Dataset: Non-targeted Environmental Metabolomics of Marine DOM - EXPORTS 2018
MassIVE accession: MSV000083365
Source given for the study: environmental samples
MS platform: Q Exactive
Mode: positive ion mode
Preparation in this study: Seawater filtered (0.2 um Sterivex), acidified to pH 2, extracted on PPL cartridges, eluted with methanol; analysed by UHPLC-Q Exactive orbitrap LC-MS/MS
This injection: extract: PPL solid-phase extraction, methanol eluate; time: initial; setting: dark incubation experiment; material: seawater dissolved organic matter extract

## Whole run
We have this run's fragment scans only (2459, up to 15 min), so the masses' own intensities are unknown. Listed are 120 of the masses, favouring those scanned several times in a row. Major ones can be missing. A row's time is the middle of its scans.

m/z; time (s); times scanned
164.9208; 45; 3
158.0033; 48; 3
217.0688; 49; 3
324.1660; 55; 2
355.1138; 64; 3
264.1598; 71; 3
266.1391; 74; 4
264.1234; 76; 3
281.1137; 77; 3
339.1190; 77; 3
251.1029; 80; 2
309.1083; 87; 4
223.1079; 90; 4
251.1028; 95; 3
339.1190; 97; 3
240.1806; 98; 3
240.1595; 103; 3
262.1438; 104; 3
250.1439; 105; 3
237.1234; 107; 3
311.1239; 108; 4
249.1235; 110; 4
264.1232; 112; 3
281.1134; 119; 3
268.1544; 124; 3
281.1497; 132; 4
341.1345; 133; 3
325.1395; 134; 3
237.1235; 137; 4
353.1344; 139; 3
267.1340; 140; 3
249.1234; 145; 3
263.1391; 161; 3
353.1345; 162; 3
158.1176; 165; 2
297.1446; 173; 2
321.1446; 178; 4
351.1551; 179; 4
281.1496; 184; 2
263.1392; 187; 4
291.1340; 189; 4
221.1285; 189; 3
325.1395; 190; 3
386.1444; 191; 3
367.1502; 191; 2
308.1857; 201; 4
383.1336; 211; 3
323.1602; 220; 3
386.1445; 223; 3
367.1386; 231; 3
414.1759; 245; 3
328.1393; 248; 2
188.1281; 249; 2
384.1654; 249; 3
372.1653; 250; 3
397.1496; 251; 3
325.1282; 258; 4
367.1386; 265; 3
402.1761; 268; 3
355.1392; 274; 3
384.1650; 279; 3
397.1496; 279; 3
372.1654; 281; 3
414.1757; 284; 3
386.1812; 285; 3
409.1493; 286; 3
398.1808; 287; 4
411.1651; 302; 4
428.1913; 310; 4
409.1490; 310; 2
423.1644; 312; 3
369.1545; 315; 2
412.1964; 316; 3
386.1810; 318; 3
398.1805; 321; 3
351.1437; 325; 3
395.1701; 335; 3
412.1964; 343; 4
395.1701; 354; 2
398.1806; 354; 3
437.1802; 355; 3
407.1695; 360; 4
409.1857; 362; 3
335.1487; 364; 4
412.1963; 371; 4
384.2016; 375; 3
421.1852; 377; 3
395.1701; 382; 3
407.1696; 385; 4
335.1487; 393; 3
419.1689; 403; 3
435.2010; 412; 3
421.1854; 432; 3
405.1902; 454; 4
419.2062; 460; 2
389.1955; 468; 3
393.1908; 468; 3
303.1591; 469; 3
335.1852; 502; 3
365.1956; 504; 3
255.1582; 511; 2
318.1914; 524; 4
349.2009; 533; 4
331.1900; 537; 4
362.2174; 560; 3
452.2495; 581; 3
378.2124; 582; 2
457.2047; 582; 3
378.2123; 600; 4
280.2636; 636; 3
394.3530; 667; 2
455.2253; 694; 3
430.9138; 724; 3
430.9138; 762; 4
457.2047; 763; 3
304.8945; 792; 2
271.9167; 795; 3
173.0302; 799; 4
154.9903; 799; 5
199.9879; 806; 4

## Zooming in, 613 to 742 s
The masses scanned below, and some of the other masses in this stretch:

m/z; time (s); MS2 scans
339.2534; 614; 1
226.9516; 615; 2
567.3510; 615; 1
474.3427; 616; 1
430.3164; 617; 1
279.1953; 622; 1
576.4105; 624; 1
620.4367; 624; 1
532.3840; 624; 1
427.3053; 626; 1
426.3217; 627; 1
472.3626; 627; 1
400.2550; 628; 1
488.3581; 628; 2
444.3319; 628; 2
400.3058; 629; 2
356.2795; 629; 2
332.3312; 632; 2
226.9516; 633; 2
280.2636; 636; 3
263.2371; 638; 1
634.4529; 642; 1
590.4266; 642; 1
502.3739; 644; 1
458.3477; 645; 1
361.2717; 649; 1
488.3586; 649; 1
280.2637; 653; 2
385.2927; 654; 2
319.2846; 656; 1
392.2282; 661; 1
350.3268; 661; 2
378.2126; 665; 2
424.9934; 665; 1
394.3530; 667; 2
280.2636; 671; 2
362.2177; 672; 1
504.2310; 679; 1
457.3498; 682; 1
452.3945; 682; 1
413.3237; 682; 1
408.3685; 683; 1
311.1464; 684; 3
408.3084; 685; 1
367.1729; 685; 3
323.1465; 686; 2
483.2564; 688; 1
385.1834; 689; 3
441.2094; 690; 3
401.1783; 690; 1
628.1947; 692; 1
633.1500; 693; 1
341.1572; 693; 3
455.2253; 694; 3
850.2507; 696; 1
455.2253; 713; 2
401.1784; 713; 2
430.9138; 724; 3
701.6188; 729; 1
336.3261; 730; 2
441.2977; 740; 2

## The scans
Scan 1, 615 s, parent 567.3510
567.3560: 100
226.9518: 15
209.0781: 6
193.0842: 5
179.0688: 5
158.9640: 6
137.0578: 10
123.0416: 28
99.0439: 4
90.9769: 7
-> Low-mass fragments fit 99.0439 C5H7O2+. No confident formula. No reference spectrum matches.

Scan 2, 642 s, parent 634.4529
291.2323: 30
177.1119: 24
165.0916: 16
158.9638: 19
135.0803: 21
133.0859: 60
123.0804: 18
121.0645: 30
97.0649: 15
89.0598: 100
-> Tentatively Nonoxynol-9, CCCCCCCCCc1ccc(OCCOCCOCCOCCOCCOCCOCCOCCOCCO)cc1 (C33H60O10, [M+NH4]+).
Peak formulas, by exact mass: 89.0598: C4H9O2+; 97.0649: C6H9O+; 121.0645: C8H9O+; 133.0859: C6H13O3+; 135.0803: C9H11O+; 165.0916: C10H13O2+; 177.1119: C8H17O4+; 291.2323: C19H31O2+
Candidates for C33H60O10 [M+NH4]+, with the chance of each: Nonoxynol-9, CCCCCCCCCc1ccc(OCCOCCOCCOCCOCCOCCOCCOCCOCCO)cc1 (0.58); CCC(C)CCC(CC)c1ccc(OCCOCCOCCOCCOCCOCCOCCOCCOCCO)cc1 (0.06); CCC(C)CC(C)(CC)c1ccc(OCCOCCOCCOCCOCCOCCOCCOCCOCCO)cc1 (0.05); CCCCCCCCCc1ccccc1OCCOCCOCCOCCOCCOCCOCCOCCOCCO (0.03); not listed (0.28)

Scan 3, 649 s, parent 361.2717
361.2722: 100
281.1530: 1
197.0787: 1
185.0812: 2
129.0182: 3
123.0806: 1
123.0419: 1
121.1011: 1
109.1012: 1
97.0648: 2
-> Ion C21H38NaO3+, likely [M+Na]+ of C21H38O3; structure open. Another ion of the same compound would help confirm this.
Peak formulas, by exact mass: 97.0648: C6H9O+; 109.1012: C8H13+; 121.1011: C9H13+; 123.0419: C5H8NaO2+; 361.2722: precursor

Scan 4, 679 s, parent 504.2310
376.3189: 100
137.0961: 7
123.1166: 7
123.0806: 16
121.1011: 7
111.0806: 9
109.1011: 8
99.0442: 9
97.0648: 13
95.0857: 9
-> Low-mass fragments fit 137.0961 C9H13O+, 123.1166 C9H15+, 121.1011 C9H13+, 111.0806 C7H11O+, 109.1011 C8H13+, 99.0442 C5H7O2+, 97.0648 C6H9O+, 95.0857 C7H11+. No confident formula. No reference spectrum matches.

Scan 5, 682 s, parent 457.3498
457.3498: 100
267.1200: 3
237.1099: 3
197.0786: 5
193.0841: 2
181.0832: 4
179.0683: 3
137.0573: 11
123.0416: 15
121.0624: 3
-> Best ion formula, uncertain: C24H50NaO6+. Another ion of the same compound would help confirm this.

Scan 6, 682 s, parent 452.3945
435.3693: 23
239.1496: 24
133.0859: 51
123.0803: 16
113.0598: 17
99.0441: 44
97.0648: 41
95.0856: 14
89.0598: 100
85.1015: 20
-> Ion C24H54NO6+, likely [M+NH4]+ of C24H50O6; structure open.
Peak formulas, by exact mass: 85.1015: C6H13+; 95.0856: C7H11+; 97.0648: C6H9O+; 99.0441: C5H7O2+; 113.0598: C6H9O2+; 239.1496: C10H23O6+; 435.3693: C24H51O6+
Candidates for C24H50O6 [M+NH4]+, with the chance of each: CCCCCCCCCCCCCCOCCOCCOCCOCCOCCO (0.29); not listed (0.71)

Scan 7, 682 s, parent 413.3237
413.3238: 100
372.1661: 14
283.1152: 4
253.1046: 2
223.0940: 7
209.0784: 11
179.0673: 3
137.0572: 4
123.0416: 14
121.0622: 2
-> Best ion formula, uncertain: C22H46NaO5+. Another ion of the same compound would help confirm this.

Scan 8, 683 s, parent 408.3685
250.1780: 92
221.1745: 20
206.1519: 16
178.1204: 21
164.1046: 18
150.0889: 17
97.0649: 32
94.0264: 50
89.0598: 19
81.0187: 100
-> Ion C22H50NO5+, likely [M+NH4]+ of C22H46O5; structure open.
Peak formulas, by exact mass: 97.0649: C6H9O+; 221.1745: C11H25O4+
Candidates for C22H46O5 [M+NH4]+, with the chance of each: 2-[2-[2-(2-tetradecoxyethoxy)ethoxy]ethoxy]ethanol, CCCCCCCCCCCCCCOCCOCCOCCOCCO (0.41); not listed (0.59)

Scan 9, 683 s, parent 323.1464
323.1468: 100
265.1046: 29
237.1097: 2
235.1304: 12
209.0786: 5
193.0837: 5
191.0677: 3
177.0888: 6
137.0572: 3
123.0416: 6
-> Ion C15H24NaO6+, likely [M+Na]+ of C15H24O6; structure open.
Peak formulas, by exact mass: 123.0416: C5H8NaO2+; 137.0572: C6H10NaO2+; 177.0888: C9H14NaO2+; 191.0677: C9H12NaO3+; 193.0837: C9H14NaO3+; 209.0786: C9H14NaO4+; 235.1304: C12H20NaO3+; 237.1097: C11H18NaO4+; 265.1046: C12H18NaO5+; 323.1468: precursor

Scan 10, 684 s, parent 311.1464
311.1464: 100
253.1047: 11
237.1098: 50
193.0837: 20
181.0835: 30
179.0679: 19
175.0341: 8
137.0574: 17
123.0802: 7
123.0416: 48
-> Ion C14H24NaO6+, likely [M+Na]+ of C14H24O6; structure open.
Peak formulas, by exact mass: 123.0416: C5H8NaO2+; 137.0574: C6H10NaO2+; 179.0679: C8H12NaO3+; 181.0835: C8H14NaO3+; 193.0837: C9H14NaO3+; 237.1098: C11H18NaO4+; 253.1047: C11H18NaO5+; 311.1464: precursor

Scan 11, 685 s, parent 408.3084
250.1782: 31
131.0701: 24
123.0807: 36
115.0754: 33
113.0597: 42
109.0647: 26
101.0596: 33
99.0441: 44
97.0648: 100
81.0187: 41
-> Ion C22H43NNaO4+, likely [M+Na]+ of C22H43NO4; structure open. A better scan would help confirm this.
Peak formulas, by exact mass: 97.0648: C6H9O+; 99.0441: C5H7O2+; 101.0596: C5H9O2+; 109.0647: C7H9O+; 113.0597: C6H9O2+; 115.0754: C6H11O2+; 131.0701: C6H11O3+; 250.1782: C13H25NNaO2+

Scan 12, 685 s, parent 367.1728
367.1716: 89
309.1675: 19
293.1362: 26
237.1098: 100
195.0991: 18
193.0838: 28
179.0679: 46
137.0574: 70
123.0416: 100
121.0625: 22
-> Ion C17H28NaO7+, likely [M+Na]+ of C17H28O7; structure open.
Peak formulas, by exact mass: 121.0625: C6H10NaO+; 123.0416: C5H8NaO2+; 137.0574: C6H10NaO2+; 179.0679: C8H12NaO3+; 193.0838: C9H14NaO3+; 195.0991: C9H16NaO3+; 237.1098: C11H18NaO4+; 293.1362: C14H22NaO5+; 309.1675: C15H26NaO5+; 367.1716: precursor

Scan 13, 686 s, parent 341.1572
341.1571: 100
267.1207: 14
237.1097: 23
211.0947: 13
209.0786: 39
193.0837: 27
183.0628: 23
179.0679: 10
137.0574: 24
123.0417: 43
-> Ion C15H26NaO7+, likely [M+Na]+ of C15H26O7; structure open.
Peak formulas, by exact mass: 123.0417: C5H8NaO2+; 137.0574: C6H10NaO2+; 179.0679: C8H12NaO3+; 183.0628: C7H12NaO4+; 193.0837: C9H14NaO3+; 209.0786: C9H14NaO4+; 211.0947: C9H16NaO4+; 237.1097: C11H18NaO4+; 267.1207: C12H20NaO5+; 341.1571: precursor

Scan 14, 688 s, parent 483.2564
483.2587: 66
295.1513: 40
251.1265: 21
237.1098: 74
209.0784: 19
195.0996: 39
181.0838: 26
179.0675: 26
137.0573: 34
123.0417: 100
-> Candidate ion formulas, none certain: C23H40NaO9+, score 0.31. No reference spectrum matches.

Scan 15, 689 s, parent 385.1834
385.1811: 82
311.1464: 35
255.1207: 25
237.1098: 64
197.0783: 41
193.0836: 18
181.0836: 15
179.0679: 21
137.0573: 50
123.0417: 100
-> Candidate ion formulas, none certain: C17H30NaO8+, score 0.28. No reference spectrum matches.

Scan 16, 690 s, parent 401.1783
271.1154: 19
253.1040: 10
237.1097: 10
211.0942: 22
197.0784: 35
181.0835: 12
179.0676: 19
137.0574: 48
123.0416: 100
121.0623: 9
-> Ion C17H30NaO9+, likely [M+Na]+ of C17H30O9; structure open.
Peak formulas, by exact mass: 121.0623: C6H10NaO+; 123.0416: C5H8NaO2+; 137.0574: C6H10NaO2+; 179.0676: C8H12NaO3+; 181.0835: C8H14NaO3+; 197.0784: C8H14NaO4+; 211.0942: C9H16NaO4+; 237.1097: C11H18NaO4+; 253.1040: C11H18NaO5+; 271.1154: C11H20NaO6+

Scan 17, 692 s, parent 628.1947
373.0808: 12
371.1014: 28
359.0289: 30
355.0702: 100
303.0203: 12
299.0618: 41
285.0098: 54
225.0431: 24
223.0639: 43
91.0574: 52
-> Likely siloxane background ion.

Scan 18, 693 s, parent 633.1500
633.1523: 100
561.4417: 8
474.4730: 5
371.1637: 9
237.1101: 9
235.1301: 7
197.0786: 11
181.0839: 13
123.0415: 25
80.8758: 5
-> Candidate ion formulas, none certain: C32H31ClNaO10+, score 0.28. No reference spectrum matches.

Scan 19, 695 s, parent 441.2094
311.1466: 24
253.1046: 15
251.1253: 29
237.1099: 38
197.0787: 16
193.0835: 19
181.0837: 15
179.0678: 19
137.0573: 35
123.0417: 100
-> Ion C20H34NaO9+, likely [M+Na]+ of C20H34O9; structure open.
Peak formulas, by exact mass: 123.0417: C5H8NaO2+; 137.0573: C6H10NaO2+; 179.0678: C8H12NaO3+; 181.0837: C8H14NaO3+; 193.0835: C9H14NaO3+; 197.0787: C8H14NaO4+; 237.1099: C11H18NaO4+; 251.1253: C12H20NaO4+; 253.1046: C11H18NaO5+; 311.1466: C14H24NaO6+

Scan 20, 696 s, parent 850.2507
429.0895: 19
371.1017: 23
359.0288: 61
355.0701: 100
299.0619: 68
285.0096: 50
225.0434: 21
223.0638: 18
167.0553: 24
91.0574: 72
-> Likely siloxane background ion.

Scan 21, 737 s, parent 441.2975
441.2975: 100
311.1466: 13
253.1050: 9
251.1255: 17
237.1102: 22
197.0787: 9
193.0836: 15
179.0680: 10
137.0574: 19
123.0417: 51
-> Candidate ion formulas, none certain: C26H42NaO4+, score 0.12. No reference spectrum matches.

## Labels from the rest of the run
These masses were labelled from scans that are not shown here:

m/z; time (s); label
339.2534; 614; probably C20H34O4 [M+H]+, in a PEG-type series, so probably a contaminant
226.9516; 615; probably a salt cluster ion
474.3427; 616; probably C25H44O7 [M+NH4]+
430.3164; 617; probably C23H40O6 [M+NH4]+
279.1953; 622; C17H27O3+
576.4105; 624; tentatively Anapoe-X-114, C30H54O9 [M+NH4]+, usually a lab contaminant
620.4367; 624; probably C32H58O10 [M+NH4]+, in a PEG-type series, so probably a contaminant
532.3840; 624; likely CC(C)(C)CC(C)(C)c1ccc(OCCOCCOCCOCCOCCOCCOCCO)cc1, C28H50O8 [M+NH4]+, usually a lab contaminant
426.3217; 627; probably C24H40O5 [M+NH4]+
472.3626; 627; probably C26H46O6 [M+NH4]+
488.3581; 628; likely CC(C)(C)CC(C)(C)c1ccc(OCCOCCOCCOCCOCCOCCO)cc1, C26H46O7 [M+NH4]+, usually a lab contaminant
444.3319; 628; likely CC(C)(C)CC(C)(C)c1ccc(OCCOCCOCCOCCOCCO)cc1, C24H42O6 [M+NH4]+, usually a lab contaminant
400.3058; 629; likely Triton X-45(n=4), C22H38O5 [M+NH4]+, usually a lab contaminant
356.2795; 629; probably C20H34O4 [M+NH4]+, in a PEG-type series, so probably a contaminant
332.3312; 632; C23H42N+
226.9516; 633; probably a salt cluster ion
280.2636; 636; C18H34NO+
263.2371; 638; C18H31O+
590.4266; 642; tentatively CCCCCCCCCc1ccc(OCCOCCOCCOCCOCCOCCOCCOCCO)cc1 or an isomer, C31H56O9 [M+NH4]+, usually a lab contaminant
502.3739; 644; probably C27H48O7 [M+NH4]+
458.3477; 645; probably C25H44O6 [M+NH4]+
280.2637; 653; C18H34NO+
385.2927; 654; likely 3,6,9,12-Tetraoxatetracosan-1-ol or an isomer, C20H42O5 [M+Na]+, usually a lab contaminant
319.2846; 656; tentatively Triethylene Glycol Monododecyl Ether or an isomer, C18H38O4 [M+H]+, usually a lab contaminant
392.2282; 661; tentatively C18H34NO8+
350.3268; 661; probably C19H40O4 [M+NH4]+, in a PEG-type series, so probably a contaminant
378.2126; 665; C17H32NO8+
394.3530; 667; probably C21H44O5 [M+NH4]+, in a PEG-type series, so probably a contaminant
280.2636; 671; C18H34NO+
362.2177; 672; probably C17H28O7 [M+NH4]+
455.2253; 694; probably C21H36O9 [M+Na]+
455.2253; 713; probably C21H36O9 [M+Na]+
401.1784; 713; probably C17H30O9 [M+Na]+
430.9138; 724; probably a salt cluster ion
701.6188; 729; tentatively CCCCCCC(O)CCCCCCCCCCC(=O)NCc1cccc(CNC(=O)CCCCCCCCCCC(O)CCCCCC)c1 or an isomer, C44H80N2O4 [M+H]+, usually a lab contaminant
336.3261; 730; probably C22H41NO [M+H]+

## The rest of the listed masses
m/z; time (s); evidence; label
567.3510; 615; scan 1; unlabelled
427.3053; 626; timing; probably [M+H]+ of the molecule that gives 444.3319 (likely CC(C)(C)CC(C)(C)c1ccc(OCCOCCOCCOCCOCCO)cc1), usually a lab contaminant
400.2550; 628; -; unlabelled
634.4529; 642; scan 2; tentatively Nonoxynol-9, C33H60O10 [M+NH4]+, usually a lab contaminant
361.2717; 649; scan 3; probably C21H38O3 [M+Na]+
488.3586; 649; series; probably an ethoxylated polymer, one of a series with steps of C2H4O
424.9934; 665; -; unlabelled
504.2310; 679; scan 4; unlabelled
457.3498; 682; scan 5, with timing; probably [M+Na]+ of the molecule that gives 452.3945 (C24H50O6)
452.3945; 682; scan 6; probably C24H50O6 [M+NH4]+
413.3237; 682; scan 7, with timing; probably [M+Na]+ of the molecule that gives 408.3685 (C22H46O5)
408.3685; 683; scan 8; probably C22H46O5 [M+NH4]+
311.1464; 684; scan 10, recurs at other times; probably C14H24O6 [M+Na]+ (perhaps background, or a peak's tail)
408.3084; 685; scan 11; probably C22H43NO4 [M+Na]+
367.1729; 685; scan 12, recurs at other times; probably C17H28O7 [M+Na]+ (perhaps background, or a peak's tail)
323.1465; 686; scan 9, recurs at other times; probably C15H24O6 [M+Na]+ (perhaps background, or a peak's tail)
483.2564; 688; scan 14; unlabelled
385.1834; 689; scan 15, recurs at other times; unlabelled (perhaps background, or a peak's tail)
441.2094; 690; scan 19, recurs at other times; probably C20H34O9 [M+Na]+ (perhaps background, or a peak's tail)
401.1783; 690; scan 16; probably C17H30O9 [M+Na]+
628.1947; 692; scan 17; probably a siloxane background ion
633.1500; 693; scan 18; unlabelled
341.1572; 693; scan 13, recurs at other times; probably C15H26O7 [M+Na]+ (perhaps background, or a peak's tail)
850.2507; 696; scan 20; probably a siloxane background ion
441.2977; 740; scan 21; unlabelled

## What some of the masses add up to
- At 628 s, 2 masses probably come from one molecule, likely CC(C)(C)CC(C)(C)c1ccc(OCCOCCOCCOCCOCCO)cc1 (C24H42O6), usually a lab contaminant: 444.3319 [M+NH4]+ and 427.3053 [M+H]+.
- At 682 s, 2 masses probably come from one molecule, C24H50O6: 452.3945 [M+NH4]+ and 457.3498 [M+Na]+.
- At 683 s, 2 masses probably come from one molecule, C22H46O5: 408.3685 [M+NH4]+ and 413.3237 [M+Na]+.